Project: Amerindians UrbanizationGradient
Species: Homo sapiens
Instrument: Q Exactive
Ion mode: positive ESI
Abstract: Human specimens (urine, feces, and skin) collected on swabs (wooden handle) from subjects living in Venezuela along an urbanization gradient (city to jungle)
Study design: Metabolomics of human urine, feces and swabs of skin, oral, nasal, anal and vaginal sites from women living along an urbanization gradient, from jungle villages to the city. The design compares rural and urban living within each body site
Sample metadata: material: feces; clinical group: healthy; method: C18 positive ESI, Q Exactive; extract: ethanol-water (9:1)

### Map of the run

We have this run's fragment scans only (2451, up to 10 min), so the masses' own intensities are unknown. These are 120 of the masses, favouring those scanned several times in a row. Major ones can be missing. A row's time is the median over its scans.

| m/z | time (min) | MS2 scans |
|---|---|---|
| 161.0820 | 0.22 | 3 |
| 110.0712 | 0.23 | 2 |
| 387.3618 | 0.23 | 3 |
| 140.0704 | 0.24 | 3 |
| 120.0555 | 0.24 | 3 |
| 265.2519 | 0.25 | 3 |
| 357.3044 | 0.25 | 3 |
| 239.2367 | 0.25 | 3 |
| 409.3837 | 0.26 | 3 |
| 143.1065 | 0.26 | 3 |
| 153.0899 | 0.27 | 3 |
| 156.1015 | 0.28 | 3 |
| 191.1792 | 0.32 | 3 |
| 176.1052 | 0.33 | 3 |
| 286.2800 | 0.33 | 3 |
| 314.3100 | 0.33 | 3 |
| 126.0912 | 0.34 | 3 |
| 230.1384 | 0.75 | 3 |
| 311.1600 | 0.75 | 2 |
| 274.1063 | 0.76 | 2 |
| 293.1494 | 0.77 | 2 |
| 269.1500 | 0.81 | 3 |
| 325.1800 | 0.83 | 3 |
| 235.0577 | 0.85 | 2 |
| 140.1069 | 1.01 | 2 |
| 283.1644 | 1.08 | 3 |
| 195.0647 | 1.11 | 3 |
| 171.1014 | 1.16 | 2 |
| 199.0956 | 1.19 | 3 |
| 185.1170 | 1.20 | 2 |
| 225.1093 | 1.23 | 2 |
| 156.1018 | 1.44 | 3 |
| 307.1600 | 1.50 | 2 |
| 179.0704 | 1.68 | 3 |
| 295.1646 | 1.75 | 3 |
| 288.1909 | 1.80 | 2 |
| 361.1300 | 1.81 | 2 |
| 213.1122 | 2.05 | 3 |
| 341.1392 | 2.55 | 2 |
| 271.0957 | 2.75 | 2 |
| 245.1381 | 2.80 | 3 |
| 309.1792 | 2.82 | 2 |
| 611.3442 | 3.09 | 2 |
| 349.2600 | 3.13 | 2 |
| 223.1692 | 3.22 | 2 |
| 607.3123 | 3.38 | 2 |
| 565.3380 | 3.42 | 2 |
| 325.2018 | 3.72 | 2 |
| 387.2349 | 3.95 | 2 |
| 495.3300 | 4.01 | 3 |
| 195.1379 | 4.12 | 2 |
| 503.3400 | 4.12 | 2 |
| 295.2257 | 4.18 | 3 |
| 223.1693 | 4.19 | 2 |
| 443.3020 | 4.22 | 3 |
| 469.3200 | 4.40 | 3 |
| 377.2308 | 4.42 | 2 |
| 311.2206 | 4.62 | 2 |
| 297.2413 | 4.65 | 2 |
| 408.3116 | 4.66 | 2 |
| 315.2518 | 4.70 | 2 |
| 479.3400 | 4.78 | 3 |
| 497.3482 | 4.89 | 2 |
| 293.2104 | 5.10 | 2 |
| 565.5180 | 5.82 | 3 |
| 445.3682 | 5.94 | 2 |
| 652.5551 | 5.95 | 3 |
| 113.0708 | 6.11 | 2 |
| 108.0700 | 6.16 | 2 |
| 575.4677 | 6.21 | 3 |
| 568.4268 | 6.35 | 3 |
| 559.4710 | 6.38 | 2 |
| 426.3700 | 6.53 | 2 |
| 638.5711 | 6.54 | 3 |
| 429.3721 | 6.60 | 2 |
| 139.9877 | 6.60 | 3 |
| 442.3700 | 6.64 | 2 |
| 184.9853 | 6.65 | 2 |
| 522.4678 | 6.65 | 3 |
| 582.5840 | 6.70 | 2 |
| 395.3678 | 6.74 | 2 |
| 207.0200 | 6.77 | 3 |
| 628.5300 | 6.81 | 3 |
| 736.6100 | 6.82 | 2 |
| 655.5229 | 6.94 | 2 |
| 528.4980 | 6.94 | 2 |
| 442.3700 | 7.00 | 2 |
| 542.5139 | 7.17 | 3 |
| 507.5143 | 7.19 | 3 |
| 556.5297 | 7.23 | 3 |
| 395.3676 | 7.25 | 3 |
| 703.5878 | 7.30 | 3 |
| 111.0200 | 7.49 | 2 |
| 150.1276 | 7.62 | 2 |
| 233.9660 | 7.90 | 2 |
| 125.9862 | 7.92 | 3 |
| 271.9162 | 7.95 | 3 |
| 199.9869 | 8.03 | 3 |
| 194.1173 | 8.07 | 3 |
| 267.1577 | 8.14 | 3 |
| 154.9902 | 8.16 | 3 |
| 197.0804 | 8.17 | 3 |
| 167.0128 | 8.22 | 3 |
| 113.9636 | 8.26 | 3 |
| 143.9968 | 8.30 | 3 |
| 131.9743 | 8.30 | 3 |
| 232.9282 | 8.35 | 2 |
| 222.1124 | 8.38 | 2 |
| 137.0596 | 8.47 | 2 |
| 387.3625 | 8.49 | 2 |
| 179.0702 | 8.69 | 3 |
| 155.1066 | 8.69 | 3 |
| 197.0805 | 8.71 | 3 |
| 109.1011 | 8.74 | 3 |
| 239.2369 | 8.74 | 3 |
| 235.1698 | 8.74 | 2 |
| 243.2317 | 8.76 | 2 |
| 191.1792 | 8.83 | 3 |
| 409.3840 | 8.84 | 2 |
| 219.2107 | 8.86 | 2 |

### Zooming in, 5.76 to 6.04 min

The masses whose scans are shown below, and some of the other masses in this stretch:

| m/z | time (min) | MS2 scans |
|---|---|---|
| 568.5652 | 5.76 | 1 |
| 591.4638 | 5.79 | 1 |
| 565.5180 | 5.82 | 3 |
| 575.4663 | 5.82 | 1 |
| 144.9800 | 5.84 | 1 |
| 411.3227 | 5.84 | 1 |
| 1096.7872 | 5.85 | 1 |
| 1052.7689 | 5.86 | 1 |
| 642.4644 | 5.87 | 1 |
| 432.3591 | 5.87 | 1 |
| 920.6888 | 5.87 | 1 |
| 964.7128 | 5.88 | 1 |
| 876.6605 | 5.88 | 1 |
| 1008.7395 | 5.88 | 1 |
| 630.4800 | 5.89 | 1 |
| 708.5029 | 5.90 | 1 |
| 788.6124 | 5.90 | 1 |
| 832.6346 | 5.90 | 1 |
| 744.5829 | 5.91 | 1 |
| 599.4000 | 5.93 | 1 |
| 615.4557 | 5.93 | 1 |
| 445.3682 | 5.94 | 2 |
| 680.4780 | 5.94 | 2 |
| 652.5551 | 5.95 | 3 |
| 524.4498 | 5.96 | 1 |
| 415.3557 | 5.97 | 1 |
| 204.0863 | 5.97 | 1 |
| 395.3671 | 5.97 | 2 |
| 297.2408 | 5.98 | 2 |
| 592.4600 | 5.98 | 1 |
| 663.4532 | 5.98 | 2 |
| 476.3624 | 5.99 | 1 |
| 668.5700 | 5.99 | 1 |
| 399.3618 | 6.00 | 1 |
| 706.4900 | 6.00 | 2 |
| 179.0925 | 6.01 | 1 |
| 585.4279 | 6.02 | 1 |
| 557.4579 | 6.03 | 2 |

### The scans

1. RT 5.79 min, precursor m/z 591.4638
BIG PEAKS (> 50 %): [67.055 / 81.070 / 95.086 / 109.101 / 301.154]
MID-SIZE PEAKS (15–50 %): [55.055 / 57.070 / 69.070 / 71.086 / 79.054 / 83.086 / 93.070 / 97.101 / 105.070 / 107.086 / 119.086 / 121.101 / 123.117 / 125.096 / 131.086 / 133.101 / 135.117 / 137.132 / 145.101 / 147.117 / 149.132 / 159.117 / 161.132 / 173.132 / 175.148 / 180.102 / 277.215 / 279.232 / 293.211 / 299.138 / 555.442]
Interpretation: Likely formula C36H62O6 ([M+H]+, ion C36H63O6+). Estimated probability 0.70.
Annotated peaks: 55.055: C4H7+; 57.070: C4H9+; 67.055: C5H7+; 69.070: C5H9+; 71.086: C5H11+; 79.054: C6H7+; 81.070: C6H9+; 83.086: C6H11+; 93.070: C7H9+; 95.086: C7H11+; 97.101: C7H13+; 105.070: C8H9+; 107.086: C8H11+; 109.101: C8H13+; 119.086: C9H11+; 123.117: C9H15+; 125.096: C8H13O+; 131.086: C10H11+; 137.132: C10H17+; 145.101: C11H13+; 147.117: C11H15+; 149.132: C11H17+; 159.117: C12H15+; 161.132: C12H17+; 173.132: C13H17+; 175.148: C13H19+; 277.215: C18H29O2+; 279.232: C18H31O2+; 293.211: C18H29O3+; 555.442: C36H59O4+ (2 H2O lost)
Chance of each structure for C36H62O6 [M+H]+: CCCCCC1OC1CC=CCCCCCCC(C(=O)O)C(CCCCCCC=CCC1OC1CCCCC)C(=O)O (0.16); something else (0.84)

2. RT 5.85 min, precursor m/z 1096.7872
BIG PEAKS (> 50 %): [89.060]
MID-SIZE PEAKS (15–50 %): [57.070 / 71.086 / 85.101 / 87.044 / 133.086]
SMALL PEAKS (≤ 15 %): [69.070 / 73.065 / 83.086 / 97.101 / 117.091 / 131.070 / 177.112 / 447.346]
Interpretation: [M+NH4]+ of C54H110O20; a weak lead is CCCCCCCCCCCCCCCCOCCOCCOCCOCCOCCOCCOCCOCCOCCOCCOCCOCCOCCOCCOCCOCCOCCOCCOCCO or something close to it. Estimated probability 0.51.
Annotated peaks: 57.070: C4H9+; 69.070: C5H9+; 71.086: C5H11+; 73.065: C4H9O+; 83.086: C6H11+; 85.101: C6H13+; 87.044: C4H7O2+; 89.060: C4H9O2+; 97.101: C7H13+; 117.091: C6H13O2+; 131.070: C6H11O3+; 177.112: C8H17O4+; 447.346: C28H47O4+
Chance of each structure for C54H110O20 [M+NH4]+: CCCCCCCCCCCCCCCCOCCOCCOCCOCCOCCOCCOCCOCCOCCOCCOCCOCCOCCOCCOCCOCCOCCOCCOCCO (0.36); something else (0.64)

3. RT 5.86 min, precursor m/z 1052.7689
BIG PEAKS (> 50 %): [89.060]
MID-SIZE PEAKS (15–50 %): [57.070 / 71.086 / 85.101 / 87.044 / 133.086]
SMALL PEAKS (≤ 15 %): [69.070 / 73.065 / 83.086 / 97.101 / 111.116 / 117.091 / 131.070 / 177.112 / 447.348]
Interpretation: [M+NH4]+ of C52H106O19; a weak lead is CCCCCCCCCCCCCCCCOCCOCCOCCOCCOCCOCCOCCOCCOCCOCCOCCOCCOCCOCCOCCOCCOCCOCCO or something close to it. Estimated probability 0.66. Likely class: Organooxygen compounds.
Annotated peaks: 57.070: C4H9+; 69.070: C5H9+; 71.086: C5H11+; 73.065: C4H9O+; 83.086: C6H11+; 85.101: C6H13+; 87.044: C4H7O2+; 89.060: C4H9O2+; 97.101: C7H13+; 111.116: C8H15+; 117.091: C6H13O2+; 131.070: C6H11O3+; 177.112: C8H17O4+; 447.348: C28H47O4+

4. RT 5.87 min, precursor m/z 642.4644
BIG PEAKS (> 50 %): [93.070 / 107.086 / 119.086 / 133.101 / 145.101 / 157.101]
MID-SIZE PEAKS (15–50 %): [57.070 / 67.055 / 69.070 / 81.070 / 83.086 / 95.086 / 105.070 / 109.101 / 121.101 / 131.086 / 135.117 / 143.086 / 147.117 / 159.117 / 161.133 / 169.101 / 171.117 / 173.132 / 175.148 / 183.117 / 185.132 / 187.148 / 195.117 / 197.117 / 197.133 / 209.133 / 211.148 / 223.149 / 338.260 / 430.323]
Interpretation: Fragments with one fitting formula: 173.132 C13H17+, 171.117 C13H15+, 169.101 C13H13+, 161.133 C12H17+, 159.117 C12H15+, 157.101 C12H13+, 147.117 C11H15+, 145.101 C11H13+, 143.086 C11H11+, 131.086 C10H11+, 119.086 C9H11+, 109.101 C8H13+, 107.086 C8H11+, 105.070 C8H9+, 95.086 C7H11+, 93.070 C7H9+, 83.086 C6H11+, 81.070 C6H9+, 69.070 C5H9+, 67.055 C5H7+, 57.070 C4H9+. Tentative formulas, best first: C39H65NO4P+, score 0.11.

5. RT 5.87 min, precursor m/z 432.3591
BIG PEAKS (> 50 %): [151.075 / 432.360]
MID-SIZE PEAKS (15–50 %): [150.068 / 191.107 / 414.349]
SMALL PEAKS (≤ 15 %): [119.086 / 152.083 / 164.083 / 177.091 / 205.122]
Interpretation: Losses from the precursor: H2O to 414.349. Tentative formulas, best first: C26H46N3O2+, score 0.80. The first would be C26H45N3O2 as [M+H]+. Assuming C26H46N3O2+: assigned product ions: 414.349 C26H44N3O+, 205.122 C13H17O2+, 191.107 C12H15O2+, 177.091 C11H13O2+, 151.075 C9H11O2+, 119.086 C9H11+.

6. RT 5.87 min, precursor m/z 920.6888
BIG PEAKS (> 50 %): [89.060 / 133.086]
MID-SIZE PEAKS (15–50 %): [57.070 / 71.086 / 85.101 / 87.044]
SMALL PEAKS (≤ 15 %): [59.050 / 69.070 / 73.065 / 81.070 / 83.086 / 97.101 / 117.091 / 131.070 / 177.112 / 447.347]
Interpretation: [M+NH4]+ of C46H94O16; a weak lead is CCCCCCCCCCCCCCCCOCCOCCOCCOCCOCCOCCOCCOCCOCCOCCOCCOCCOCCOCCOCCO or something close to it. Estimated probability 0.51. Likely class: Organooxygen compounds. A better scan would help confirm this.
Annotated peaks: 57.070: C4H9+; 59.050: C3H7O+; 69.070: C5H9+; 71.086: C5H11+; 73.065: C4H9O+; 81.070: C6H9+; 83.086: C6H11+; 85.101: C6H13+; 87.044: C4H7O2+; 89.060: C4H9O2+; 97.101: C7H13+; 117.091: C6H13O2+; 131.070: C6H11O3+; 177.112: C8H17O4+; 447.347: C28H47O4+
Chance of each structure for C46H94O16 [M+NH4]+: CCCCCCCCCCCCCCCCOCCOCCOCCOCCOCCOCCOCCOCCOCCOCCOCCOCCOCCOCCOCCO (0.30); something else (0.70)

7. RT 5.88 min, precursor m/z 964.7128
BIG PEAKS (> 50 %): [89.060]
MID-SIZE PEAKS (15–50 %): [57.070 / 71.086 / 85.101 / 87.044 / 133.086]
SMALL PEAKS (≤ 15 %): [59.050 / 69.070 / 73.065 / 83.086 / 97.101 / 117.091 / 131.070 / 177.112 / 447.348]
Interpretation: Likely formula C48H98O17 ([M+NH4]+, ion C48H102NO17+). Estimated probability 0.95.
Annotated peaks: 57.070: C4H9+; 59.050: C3H7O+; 69.070: C5H9+; 71.086: C5H11+; 73.065: C4H9O+; 83.086: C6H11+; 85.101: C6H13+; 87.044: C4H7O2+; 89.060: C4H9O2+; 97.101: C7H13+; 117.091: C6H13O2+; 131.070: C6H11O3+; 177.112: C8H17O4+; 447.348: C28H47O4+

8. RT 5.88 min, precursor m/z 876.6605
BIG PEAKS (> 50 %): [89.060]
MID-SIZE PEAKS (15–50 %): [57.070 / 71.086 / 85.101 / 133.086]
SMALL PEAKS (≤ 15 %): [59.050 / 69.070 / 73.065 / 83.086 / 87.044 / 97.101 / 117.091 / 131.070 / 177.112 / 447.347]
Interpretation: [M+NH4]+ of C44H90O15; a weak lead is CCCCCCCCCCCCCCCCOCCOCCOCCOCCOCCOCCOCCOCCOCCOCCOCCOCCOCCOCCO or something close to it. Estimated probability 0.52. Likely class: Organooxygen compounds.
Annotated peaks: 57.070: C4H9+; 59.050: C3H7O+; 69.070: C5H9+; 71.086: C5H11+; 73.065: C4H9O+; 83.086: C6H11+; 85.101: C6H13+; 87.044: C4H7O2+; 89.060: C4H9O2+; 97.101: C7H13+; 117.091: C6H13O2+; 131.070: C6H11O3+; 177.112: C8H17O4+; 447.347: C28H47O4+
Chance of each structure for C44H90O15 [M+NH4]+: CCCCCCCCCCCCCCCCOCCOCCOCCOCCOCCOCCOCCOCCOCCOCCOCCOCCOCCOCCO (0.43); something else (0.57)

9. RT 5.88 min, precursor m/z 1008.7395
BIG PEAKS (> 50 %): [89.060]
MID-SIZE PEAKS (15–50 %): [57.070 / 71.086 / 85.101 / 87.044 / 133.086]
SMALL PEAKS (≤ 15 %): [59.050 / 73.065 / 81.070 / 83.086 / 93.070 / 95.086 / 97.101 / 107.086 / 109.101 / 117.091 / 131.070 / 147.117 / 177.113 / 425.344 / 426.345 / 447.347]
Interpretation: [M+NH4]+ of C50H102O18; a weak lead is CCCCCCCCCCCCCCCCOCCOCCOCCOCCOCCOCCOCCOCCOCCOCCOCCOCCOCCOCCOCCOCCOCCO or something close to it. A better scan would help confirm this. Estimated probability 0.51.
Annotated peaks: 57.070: C4H9+; 59.050: C3H7O+; 71.086: C5H11+; 73.065: C4H9O+; 81.070: C6H9+; 83.086: C6H11+; 85.101: C6H13+; 87.044: C4H7O2+; 89.060: C4H9O2+; 93.070: C7H9+; 95.086: C7H11+; 97.101: C7H13+; 107.086: C8H11+; 109.101: C8H13+; 117.091: C6H13O2+; 131.070: C6H11O3+; 147.117: C11H15+; 177.113: C8H17O4+; 425.344: C29H45O2+; 447.347: C28H47O4+

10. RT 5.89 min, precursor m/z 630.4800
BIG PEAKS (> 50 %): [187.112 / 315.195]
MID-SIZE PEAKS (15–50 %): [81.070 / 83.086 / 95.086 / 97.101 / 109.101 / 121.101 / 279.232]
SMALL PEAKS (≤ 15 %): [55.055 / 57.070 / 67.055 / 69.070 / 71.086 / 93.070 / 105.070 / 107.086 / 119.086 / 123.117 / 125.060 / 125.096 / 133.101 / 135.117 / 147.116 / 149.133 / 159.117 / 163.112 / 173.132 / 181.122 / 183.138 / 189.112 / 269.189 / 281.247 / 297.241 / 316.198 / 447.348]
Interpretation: Fragments with one fitting formula: 173.132 C13H17+, 159.117 C12H15+, 149.133 C11H17+, 147.116 C11H15+, 123.117 C9H15+, 119.086 C9H11+, 109.101 C8H13+, 107.086 C8H11+, 105.070 C8H9+, 97.101 C7H13+, 95.086 C7H11+, 93.070 C7H9+, 83.086 C6H11+, 81.070 C6H9+, 71.086 C5H11+, 69.070 C5H9+, 67.055 C5H7+, 57.070 C4H9+, 55.055 C4H7+.

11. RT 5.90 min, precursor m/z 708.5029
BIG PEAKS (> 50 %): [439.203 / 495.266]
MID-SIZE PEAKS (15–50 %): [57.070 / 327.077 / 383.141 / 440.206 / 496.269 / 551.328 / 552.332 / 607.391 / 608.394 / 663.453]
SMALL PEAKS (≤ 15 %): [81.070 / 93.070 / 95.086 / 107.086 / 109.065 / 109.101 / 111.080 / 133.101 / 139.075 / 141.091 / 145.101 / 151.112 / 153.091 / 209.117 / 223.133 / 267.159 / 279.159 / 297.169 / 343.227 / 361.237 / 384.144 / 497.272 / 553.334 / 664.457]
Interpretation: Tentative composition C38H71NNaO9+. Another ion of the same compound would help confirm this. Some main peaks are unassigned, so the spectrum may be mixed.

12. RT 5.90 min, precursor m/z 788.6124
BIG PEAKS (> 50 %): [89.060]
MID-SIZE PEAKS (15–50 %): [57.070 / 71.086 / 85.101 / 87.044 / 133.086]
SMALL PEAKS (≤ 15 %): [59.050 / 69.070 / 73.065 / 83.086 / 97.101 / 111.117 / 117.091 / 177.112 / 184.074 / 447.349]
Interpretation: Likely formula C40H82O13 ([M+NH4]+, ion C40H86NO13+). Estimated probability 0.99. Likely class: Organooxygen compounds.
Annotated peaks: 57.070: C4H9+; 59.050: C3H7O+; 69.070: C5H9+; 71.086: C5H11+; 73.065: C4H9O+; 83.086: C6H11+; 85.101: C6H13+; 87.044: C4H7O2+; 89.060: C4H9O2+; 97.101: C7H13+; 111.117: C8H15+; 117.091: C6H13O2+; 177.112: C8H17O4+

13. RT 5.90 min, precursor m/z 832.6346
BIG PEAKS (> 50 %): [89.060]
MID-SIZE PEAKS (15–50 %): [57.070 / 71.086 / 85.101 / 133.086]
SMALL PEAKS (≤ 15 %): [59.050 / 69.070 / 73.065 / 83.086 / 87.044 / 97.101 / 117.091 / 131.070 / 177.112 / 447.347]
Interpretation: [M+NH4]+ of C42H86O14; a weak lead is CCCCCCCCCCCCCCCCOCCOCCOCCOCCOCCOCCOCCOCCOCCOCCOCCOCCOCCO or something close to it. Estimated probability 0.55. Likely class: Organooxygen compounds.
Annotated peaks: 57.070: C4H9+; 59.050: C3H7O+; 69.070: C5H9+; 71.086: C5H11+; 73.065: C4H9O+; 83.086: C6H11+; 85.101: C6H13+; 87.044: C4H7O2+; 89.060: C4H9O2+; 97.101: C7H13+; 117.091: C6H13O2+; 131.070: C6H11O3+; 177.112: C8H17O4+; 447.347: C28H47O4+

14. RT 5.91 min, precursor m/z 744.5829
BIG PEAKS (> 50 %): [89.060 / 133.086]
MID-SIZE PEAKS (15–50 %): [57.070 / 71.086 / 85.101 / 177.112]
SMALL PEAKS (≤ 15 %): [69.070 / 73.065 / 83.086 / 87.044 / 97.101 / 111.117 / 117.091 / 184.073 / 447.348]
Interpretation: Likely formula C38H78O12 ([M+NH4]+, ion C38H82NO12+). Estimated probability 0.98. Likely class: Organooxygen compounds.
Annotated peaks: 57.070: C4H9+; 69.070: C5H9+; 71.086: C5H11+; 73.065: C4H9O+; 83.086: C6H11+; 85.101: C6H13+; 87.044: C4H7O2+; 89.060: C4H9O2+; 97.101: C7H13+; 111.117: C8H15+; 117.091: C6H13O2+; 177.112: C8H17O4+
Chance of each structure for C38H78O12 [M+NH4]+: CCCCCCCCCCCCCCCCOCCOCCOCCOCCOCCOCCOCCOCCOCCOCCOCCO (0.44); something else (0.56)

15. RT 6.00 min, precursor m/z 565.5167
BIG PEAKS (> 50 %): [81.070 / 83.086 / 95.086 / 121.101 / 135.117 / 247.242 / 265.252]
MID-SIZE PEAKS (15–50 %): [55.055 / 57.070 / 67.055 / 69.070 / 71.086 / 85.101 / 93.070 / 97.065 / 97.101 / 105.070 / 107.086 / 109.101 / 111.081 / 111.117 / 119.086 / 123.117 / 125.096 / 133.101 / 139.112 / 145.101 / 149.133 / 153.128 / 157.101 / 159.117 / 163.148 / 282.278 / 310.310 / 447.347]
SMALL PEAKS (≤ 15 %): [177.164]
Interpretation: Fragments with one fitting formula: 163.148 C12H19+, 159.117 C12H15+, 157.101 C12H13+, 149.133 C11H17+, 145.101 C11H13+, 123.117 C9H15+, 119.086 C9H11+, 111.117 C8H15+, 109.101 C8H13+, 107.086 C8H11+, 105.070 C8H9+, 97.101 C7H13+, 95.086 C7H11+, 93.070 C7H9+, 85.101 C6H13+, 83.086 C6H11+, 81.070 C6H9+, 71.086 C5H11+, 69.070 C5H9+, 67.055 C5H7+, 57.070 C4H9+, 55.055 C4H7+.

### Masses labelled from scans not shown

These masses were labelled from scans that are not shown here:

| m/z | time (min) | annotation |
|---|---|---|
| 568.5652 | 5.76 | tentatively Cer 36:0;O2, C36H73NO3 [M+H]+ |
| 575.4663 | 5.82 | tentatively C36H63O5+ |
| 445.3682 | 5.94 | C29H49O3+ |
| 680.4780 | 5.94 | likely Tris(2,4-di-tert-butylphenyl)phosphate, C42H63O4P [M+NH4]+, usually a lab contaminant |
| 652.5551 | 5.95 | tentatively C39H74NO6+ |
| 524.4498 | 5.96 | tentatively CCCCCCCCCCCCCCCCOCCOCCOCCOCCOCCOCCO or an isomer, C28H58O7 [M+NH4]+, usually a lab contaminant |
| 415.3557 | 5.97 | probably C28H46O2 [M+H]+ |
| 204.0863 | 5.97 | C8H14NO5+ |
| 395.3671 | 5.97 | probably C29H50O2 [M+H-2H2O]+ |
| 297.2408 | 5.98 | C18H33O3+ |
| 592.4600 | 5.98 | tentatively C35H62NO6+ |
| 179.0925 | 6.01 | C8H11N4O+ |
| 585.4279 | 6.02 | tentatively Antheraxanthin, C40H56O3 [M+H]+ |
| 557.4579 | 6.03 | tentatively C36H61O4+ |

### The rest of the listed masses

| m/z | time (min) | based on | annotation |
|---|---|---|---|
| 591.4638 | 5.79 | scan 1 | probably C36H62O6 [M+H]+ |
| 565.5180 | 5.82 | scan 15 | unlabelled |
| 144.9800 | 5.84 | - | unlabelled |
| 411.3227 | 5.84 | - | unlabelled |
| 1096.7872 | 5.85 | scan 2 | tentatively CCCCCCCCCCCCCCCCOCCOCCOCCOCCOCCOCCOCCOCCOCCOCCOCCOCCOCCOCCOCCOCCOCCOCCOCCO or an isomer, C54H110O20 [M+NH4]+, usually a lab contaminant |
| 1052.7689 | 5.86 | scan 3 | tentatively CCCCCCCCCCCCCCCCOCCOCCOCCOCCOCCOCCOCCOCCOCCOCCOCCOCCOCCOCCOCCOCCOCCOCCO or an isomer, C52H106O19 [M+NH4]+, usually a lab contaminant |
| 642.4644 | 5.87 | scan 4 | unlabelled |
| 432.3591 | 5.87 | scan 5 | unlabelled |
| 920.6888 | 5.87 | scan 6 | tentatively CCCCCCCCCCCCCCCCOCCOCCOCCOCCOCCOCCOCCOCCOCCOCCOCCOCCOCCOCCOCCO or an isomer, C46H94O16 [M+NH4]+, usually a lab contaminant |
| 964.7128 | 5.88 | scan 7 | probably C48H98O17 [M+NH4]+ |
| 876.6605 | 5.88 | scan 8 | tentatively CCCCCCCCCCCCCCCCOCCOCCOCCOCCOCCOCCOCCOCCOCCOCCOCCOCCOCCOCCO or an isomer, C44H90O15 [M+NH4]+, usually a lab contaminant |
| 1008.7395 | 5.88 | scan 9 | tentatively CCCCCCCCCCCCCCCCOCCOCCOCCOCCOCCOCCOCCOCCOCCOCCOCCOCCOCCOCCOCCOCCOCCO or an isomer, C50H102O18 [M+NH4]+, usually a lab contaminant |
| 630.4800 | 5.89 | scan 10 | unlabelled |
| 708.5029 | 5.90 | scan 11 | tentatively C38H71NNaO9+ (the spectrum may be mixed) |
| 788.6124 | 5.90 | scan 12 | probably C40H82O13 [M+NH4]+ |
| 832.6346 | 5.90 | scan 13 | tentatively CCCCCCCCCCCCCCCCOCCOCCOCCOCCOCCOCCOCCOCCOCCOCCOCCOCCOCCO or an isomer, C42H86O14 [M+NH4]+, usually a lab contaminant |
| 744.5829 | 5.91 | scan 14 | probably C38H78O12 [M+NH4]+ |
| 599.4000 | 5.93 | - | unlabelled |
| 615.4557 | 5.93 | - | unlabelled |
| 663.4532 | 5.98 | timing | probably [M+H]+ of the molecule that gives 680.4780 (likely Tris(2,4-di-tert-butylphenyl)phosphate), usually a lab contaminant |
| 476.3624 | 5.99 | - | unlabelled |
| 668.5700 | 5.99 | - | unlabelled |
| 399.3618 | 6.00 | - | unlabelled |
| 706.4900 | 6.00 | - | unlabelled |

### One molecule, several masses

- At 5.94 min, 2 masses probably come from one molecule, likely Tris(2,4-di-tert-butylphenyl)phosphate (C42H63O4P), usually a lab contaminant: 680.4780 [M+NH4]+ and 663.4532 [M+H]+.